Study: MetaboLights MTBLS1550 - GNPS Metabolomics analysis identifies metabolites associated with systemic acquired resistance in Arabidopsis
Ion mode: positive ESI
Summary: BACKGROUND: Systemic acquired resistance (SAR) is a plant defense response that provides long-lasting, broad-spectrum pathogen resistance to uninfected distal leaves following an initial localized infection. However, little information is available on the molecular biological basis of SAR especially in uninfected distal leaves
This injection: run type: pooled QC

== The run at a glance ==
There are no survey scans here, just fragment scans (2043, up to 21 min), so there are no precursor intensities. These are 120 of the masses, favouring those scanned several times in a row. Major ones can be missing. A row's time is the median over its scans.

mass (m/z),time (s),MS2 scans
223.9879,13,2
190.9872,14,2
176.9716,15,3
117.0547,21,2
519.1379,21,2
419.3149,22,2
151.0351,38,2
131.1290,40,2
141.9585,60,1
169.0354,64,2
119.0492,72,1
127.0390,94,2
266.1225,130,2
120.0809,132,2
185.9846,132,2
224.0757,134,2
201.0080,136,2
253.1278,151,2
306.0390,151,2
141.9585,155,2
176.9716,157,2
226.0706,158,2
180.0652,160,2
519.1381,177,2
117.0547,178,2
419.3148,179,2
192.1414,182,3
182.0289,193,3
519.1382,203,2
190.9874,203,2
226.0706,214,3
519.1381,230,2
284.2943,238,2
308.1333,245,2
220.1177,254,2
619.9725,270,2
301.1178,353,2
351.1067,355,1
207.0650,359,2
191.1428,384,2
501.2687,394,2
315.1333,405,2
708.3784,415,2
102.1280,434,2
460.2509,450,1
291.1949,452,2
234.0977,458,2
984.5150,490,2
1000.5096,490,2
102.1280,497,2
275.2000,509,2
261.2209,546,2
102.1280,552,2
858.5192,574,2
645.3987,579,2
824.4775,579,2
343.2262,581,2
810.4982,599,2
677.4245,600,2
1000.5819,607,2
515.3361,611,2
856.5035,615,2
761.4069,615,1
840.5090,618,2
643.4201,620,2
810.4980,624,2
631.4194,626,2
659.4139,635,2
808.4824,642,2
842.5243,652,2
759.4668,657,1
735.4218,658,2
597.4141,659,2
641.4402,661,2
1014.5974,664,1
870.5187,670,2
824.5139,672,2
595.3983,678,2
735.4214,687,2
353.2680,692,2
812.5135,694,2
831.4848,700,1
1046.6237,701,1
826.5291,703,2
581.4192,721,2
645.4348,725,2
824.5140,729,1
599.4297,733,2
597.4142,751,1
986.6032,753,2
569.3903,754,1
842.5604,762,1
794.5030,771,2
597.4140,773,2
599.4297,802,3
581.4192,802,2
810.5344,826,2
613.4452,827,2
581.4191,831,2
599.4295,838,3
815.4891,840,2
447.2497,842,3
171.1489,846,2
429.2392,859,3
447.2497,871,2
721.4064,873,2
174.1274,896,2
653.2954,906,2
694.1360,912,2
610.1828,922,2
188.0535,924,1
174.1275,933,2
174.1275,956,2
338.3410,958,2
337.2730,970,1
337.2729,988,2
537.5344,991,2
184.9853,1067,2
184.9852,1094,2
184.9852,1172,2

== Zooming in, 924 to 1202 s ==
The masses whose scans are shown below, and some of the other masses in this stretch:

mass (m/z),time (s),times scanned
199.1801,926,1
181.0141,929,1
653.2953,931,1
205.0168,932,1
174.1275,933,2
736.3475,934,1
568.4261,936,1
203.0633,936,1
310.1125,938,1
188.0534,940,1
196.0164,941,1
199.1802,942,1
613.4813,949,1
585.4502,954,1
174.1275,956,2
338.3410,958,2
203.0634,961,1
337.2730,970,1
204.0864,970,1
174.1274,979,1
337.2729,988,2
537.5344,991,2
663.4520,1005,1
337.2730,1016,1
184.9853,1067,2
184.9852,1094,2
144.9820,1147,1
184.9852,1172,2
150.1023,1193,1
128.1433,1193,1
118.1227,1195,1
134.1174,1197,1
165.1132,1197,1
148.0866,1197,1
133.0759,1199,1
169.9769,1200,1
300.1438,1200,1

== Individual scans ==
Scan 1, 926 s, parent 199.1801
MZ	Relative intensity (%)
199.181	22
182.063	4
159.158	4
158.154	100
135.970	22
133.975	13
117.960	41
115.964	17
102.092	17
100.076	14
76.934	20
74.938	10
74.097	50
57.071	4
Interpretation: Composition C11H23N2O+; not identified further. Another ion of the same compound would help confirm this. Confidence 0.98.
Peak assignments:
  m/z 57.071 C4H9+ (C7H14N2O lost)
  m/z 74.097 C4H12N+ (C7H11NO lost)
  m/z 100.076 C5H10NO+ (C6H13N lost)
  m/z 102.092 C5H12NO+ (C6H11N lost)
  m/z 158.154 C9H20NO+ (C2H3N lost)
  m/z 199.181 precursor

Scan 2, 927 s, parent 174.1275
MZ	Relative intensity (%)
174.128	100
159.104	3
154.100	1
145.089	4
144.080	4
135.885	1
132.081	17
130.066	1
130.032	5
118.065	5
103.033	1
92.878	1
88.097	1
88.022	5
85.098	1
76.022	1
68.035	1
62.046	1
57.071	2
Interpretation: [M+H]+ of C12H15N; best candidate, uncertain: 2,2,4-Trimethyl-1,2-dihydroquinoline, CC1=CC(C)(C)Nc2ccccc21. Confidence 0.57. Likely class: Quinolines and derivatives.
Peak assignments:
  m/z 57.071 C4H9+ (C8H7N lost)
  m/z 118.065 C8H8N+ (C4H8 lost)
  m/z 130.066 C9H8N+ (C3H8 lost)
  m/z 132.081 C9H10N+ (C3H6 lost)
  m/z 144.080 C10H10N+ (C2H6 lost)
  m/z 145.089 C10H11N+•
  m/z 159.104 C11H13N+•
  m/z 174.128 precursor
Ranked candidates for C12H15N [M+H]+:
  2,2,4-Trimethyl-1,2-dihydroquinoline, CC1=CC(C)(C)Nc2ccccc21 (0.57)
  not listed (0.43)

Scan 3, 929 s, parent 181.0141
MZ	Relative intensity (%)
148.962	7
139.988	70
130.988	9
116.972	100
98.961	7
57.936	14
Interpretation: Reads as inorganic or metal-containing ion. Confidence 0.80.

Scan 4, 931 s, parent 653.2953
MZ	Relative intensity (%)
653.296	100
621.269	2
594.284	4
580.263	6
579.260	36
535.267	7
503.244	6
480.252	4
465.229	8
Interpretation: Likely formula C37H40N4O7 ([M+H]+, ion C37H41N4O7+). Confidence 0.94. Likely class: Tetrapyrroles and derivatives.
Peak assignments:
  m/z 535.267 C30H37N3O6+•
  m/z 579.260 C34H35N4O5+ (C3H6O2 lost)
  m/z 653.296 precursor
Ranked candidates for C37H40N4O7 [M+H]+:
  C=Cc1c(C)c2cc3nc(c4c5nc(cc6[nH]c(cc1[nH]2)c(C)c6CC)C(C)=C5C(=O)OC4(OC)C(=O)OC)C(CCC(=O)OC)C3C (0.17)
  C=Cc1c2[nH]c(c1C)C=C1N=C(C(=C(O)C(=O)OC)C3=NC(=CC4=NC(=C2)C(C)=C4CC)C(C)=C3C(=O)OC)C(CCC(=O)OC)C1C (0.17)
  CCC1=C(C=O)c2cc3[nH]c(cc4nc(c5c6[nH]c(cc1n2)c(C)c6C(=O)C5(OC)C(=O)OC)C(CCC(=O)OC)C4C)c(C)c3CC (in silico) (0.03)
  not listed (0.63)

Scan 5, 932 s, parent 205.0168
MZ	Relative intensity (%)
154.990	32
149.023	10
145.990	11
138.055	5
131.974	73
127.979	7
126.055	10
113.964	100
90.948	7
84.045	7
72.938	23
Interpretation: Reads as inorganic or metal-containing ion. Confidence 0.80.

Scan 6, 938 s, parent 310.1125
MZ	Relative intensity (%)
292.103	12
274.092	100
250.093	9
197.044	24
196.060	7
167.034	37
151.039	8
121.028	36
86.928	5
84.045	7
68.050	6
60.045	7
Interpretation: Likely formula C11H19NO9 ([M+H]+, ion C11H20NO9+). Confidence 0.95. Likely class: Organooxygen compounds.
Peak assignments:
  m/z 60.045 C2H6NO+
  m/z 68.050 C4H6N+
  m/z 84.045 C4H6NO+
  m/z 121.028 C7H5O2+
  m/z 151.039 C8H7O3+
  m/z 167.034 C8H7O4+
  m/z 196.060 C9H10NO4+
  m/z 197.044 C9H9O5+
  m/z 250.093 C9H16NO7+ (C2H4O2 lost)
  m/z 274.092 C11H16NO7+ (2 H2O lost)
  m/z 292.103 C11H18NO8+ (H2O lost)

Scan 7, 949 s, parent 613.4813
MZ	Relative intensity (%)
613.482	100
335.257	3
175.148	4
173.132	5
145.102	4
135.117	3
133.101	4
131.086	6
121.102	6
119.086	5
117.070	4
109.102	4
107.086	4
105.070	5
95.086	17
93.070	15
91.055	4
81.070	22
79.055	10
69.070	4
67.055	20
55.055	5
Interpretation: Composition C39H65O5+; not identified further. Confidence 1.00. Likely class: Glycerolipids.
Peak assignments:
  m/z 55.055 C4H7+
  m/z 67.055 C5H7+
  m/z 69.070 C5H9+
  m/z 79.055 C6H7+
  m/z 81.070 C6H9+
  m/z 91.055 C7H7+
  m/z 93.070 C7H9+
  m/z 95.086 C7H11+
  m/z 105.070 C8H9+
  m/z 107.086 C8H11+
  m/z 109.102 C8H13+
  m/z 117.070 C9H9+
  m/z 119.086 C9H11+
  m/z 121.102 C9H13+
  m/z 131.086 C10H11+
  m/z 133.101 C10H13+
  m/z 135.117 C10H15+
  m/z 145.102 C11H13+
  m/z 173.132 C13H17+
  m/z 175.148 C13H19+
  m/z 613.482 precursor

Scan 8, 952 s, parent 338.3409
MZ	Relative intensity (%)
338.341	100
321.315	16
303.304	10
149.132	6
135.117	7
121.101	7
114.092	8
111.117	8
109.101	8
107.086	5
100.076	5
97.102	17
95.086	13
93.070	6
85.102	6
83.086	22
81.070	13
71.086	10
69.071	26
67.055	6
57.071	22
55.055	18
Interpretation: Lipid FA 22:1 amide (C22H43NO, [M+H]+), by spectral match. Double-bond position and branching are not determined. Belongs to fatty acid amide.
Peak assignments:
  m/z 55.055 C4H7+
  m/z 57.071 C4H9+
  m/z 67.055 C5H7+
  m/z 69.071 C5H9+
  m/z 71.086 C5H11+
  m/z 81.070 C6H9+
  m/z 83.086 C6H11+
  m/z 85.102 C6H13+
  m/z 93.070 C7H9+
  m/z 95.086 C7H11+
  m/z 97.102 C7H13+
  m/z 100.076 C5H10NO+
  m/z 107.086 C8H11+
  m/z 109.101 C8H13+
  m/z 111.117 C8H15+
  m/z 114.092 C6H12NO+
  m/z 121.101 C9H13+
  m/z 135.117 C10H15+
  m/z 149.132 C11H17+
  m/z 303.304 C22H39+ (H2O + NH3 lost)
  m/z 321.315 C22H41O+ (NH3 lost)
  m/z 338.341 precursor

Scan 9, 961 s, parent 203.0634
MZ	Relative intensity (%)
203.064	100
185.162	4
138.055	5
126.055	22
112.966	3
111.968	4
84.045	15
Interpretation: Unknown.

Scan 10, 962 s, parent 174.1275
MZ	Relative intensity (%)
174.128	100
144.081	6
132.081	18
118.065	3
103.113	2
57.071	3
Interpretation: Likely formula C12H15N ([M+H]+, ion C12H16N+). Confidence 0.97.
Peak assignments:
  m/z 57.071 C4H9+ (C8H7N lost)
  m/z 118.065 C8H8N+ (C4H8 lost)
  m/z 132.081 C9H10N+ (C3H6 lost)
  m/z 144.081 C10H10N+ (C2H6 lost)
  m/z 174.128 precursor
Ranked candidates for C12H15N [M+H]+:
  2,2,4-Trimethyl-1,2-dihydroquinoline, CC1=CC(C)(C)Nc2ccccc21 (0.48)
  not listed (0.52)

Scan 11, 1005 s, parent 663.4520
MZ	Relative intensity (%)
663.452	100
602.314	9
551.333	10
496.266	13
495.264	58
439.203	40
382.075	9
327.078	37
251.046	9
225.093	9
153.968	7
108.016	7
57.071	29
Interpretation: Composition C42H64O4P+; not identified further. This scan alone may not settle the call.

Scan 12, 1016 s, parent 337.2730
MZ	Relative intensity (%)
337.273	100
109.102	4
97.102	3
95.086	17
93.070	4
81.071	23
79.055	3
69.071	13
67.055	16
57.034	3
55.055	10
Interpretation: Composition C21H37O3+; not identified further. Confidence 1.00.
Peak assignments:
  m/z 55.055 C4H7+
  m/z 57.034 C3H5O+
  m/z 67.055 C5H7+
  m/z 69.071 C5H9+
  m/z 79.055 C6H7+
  m/z 81.071 C6H9+
  m/z 93.070 C7H9+
  m/z 95.086 C7H11+
  m/z 97.102 C7H13+
  m/z 109.102 C8H13+
  m/z 337.273 precursor

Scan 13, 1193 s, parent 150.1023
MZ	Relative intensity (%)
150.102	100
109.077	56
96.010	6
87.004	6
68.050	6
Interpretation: Composition C8H12N3+; not identified further. Confidence 1.00.
Peak assignments:
  m/z 68.050 C4H6N+ (C4H6N2 lost)
  m/z 109.077 C6H9N2+ (C2H3N lost)
  m/z 150.102 precursor

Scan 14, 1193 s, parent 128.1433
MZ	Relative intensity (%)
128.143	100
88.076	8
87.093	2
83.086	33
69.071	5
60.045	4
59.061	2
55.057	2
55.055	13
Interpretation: Composition C8H18N+; not identified further. Confidence 1.00. Likely class: Organonitrogen compounds.
Peak assignments:
  m/z 55.055 C4H7+ (C4H11N lost)
  m/z 69.071 C5H9+ (C3H9N lost)
  m/z 83.086 C6H11+ (C2H7N lost)
  m/z 128.143 precursor

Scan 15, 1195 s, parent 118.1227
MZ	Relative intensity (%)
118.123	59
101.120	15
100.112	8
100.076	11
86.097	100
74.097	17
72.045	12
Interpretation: Composition C6H16NO+; not identified further. Confidence 0.94.
Peak assignments:
  m/z 74.097 C4H12N+ (C2H4O lost)
  m/z 86.097 C5H12N+ (CH4O lost)
  m/z 100.112 C6H14N+ (H2O lost)
  m/z 118.123 precursor
Ranked candidates for C6H15NO [M+H]+:
  N,N-diethylethanamine oxide, CC[N+]([O-])(CC)CC (0.34)
  not listed (0.66)

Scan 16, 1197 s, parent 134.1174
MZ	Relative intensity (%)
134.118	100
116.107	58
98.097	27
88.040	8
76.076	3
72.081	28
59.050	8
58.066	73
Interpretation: Likely formula C6H15NO2 ([M+H]+, ion C6H16NO2+). Confidence 1.00. Likely class: Organooxygen compounds.
Peak assignments:
  m/z 58.066 C3H8N+ (C3H8O2 lost)
  m/z 59.050 C3H7O+ (C3H9NO lost)
  m/z 72.081 C4H10N+ (C2H6O2 lost)
  m/z 76.076 C3H10NO+ (C3H6O lost)
  m/z 98.097 C6H12N+ (2 H2O lost)
  m/z 116.107 C6H14NO+ (H2O lost)
  m/z 134.118 precursor
Ranked candidates for C6H15NO2 [M+H]+:
  1-(1-hydroxypropan-2-ylamino)propan-2-ol, CC(O)CNC(C)CO (0.07)
  2-(3-hydroxypropylamino)propan-1-ol, CC(CO)NCCCO (0.05)
  Diisopropanolamine, CC(O)CNCC(C)O (0.05)
  not listed (0.83)

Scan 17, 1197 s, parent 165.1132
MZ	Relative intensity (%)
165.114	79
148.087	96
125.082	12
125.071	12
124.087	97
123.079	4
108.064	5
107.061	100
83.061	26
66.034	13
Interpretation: Composition C8H13N4+; not identified further. Confidence 1.00.
Peak assignments:
  m/z 66.034 C4H4N+ (C4H9N3 lost)
  m/z 83.061 C4H7N2+ (C4H6N2 lost)
  m/z 107.061 C6H7N2+ (C2H6N2 lost)
  m/z 124.087 C6H10N3+ (C2H3N lost)
  m/z 125.082 C5H9N4+ (C3H4 lost)
  m/z 148.087 C8H10N3+ (NH3 lost)
  m/z 165.114 precursor

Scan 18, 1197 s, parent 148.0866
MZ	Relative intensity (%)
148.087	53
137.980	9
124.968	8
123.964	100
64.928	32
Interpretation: Composition C8H10N3+; not identified further. Another ion of the same compound would help confirm this. Much of the strong signal is not assigned to this ion.

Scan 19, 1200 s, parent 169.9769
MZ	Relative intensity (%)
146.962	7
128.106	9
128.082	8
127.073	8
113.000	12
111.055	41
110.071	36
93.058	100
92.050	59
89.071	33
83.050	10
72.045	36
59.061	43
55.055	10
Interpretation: No confident match or formula.

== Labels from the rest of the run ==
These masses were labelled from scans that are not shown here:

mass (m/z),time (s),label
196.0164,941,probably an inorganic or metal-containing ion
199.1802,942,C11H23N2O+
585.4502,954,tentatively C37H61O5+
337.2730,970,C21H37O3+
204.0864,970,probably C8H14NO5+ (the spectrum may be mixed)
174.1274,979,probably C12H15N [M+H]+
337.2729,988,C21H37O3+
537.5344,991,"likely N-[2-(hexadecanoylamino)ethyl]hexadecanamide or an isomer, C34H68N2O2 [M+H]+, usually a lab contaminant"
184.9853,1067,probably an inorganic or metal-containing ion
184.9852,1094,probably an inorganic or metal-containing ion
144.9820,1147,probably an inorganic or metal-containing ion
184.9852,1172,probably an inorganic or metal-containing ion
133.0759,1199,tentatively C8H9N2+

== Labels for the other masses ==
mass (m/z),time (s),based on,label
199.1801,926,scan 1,probably C11H23N2O+
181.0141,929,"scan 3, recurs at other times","probably an inorganic or metal-containing ion (perhaps background, or a peak's tail)"
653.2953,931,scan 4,probably C37H40N4O7 [M+H]+
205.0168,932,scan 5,probably an inorganic or metal-containing ion
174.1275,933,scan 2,"tentatively 2,2,4-Trimethyl-1,2-dihydroquinoline, C12H15N [M+H]+, usually a lab contaminant"
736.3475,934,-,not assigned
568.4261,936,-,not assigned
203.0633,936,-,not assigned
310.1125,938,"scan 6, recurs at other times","probably C11H19NO9 [M+H]+ (perhaps background, or a peak's tail)"
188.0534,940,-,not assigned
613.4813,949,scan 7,C39H65O5+
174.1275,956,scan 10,probably C12H15N [M+H]+
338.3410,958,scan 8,"putatively FA 22:1 amide, C22H43NO [M+H]+, usually a lab contaminant"
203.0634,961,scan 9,not assigned
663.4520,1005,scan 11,probably C42H64O4P+
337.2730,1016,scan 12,C21H37O3+
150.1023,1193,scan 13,C8H12N3+
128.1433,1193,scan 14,C8H18N+
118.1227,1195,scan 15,C6H16NO+
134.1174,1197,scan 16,probably C6H15NO2 [M+H]+
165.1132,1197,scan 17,C8H13N4+
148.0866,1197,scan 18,probably C8H10N3+ (the spectrum may be mixed)
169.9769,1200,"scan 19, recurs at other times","not assigned (perhaps background, or a peak's tail)"
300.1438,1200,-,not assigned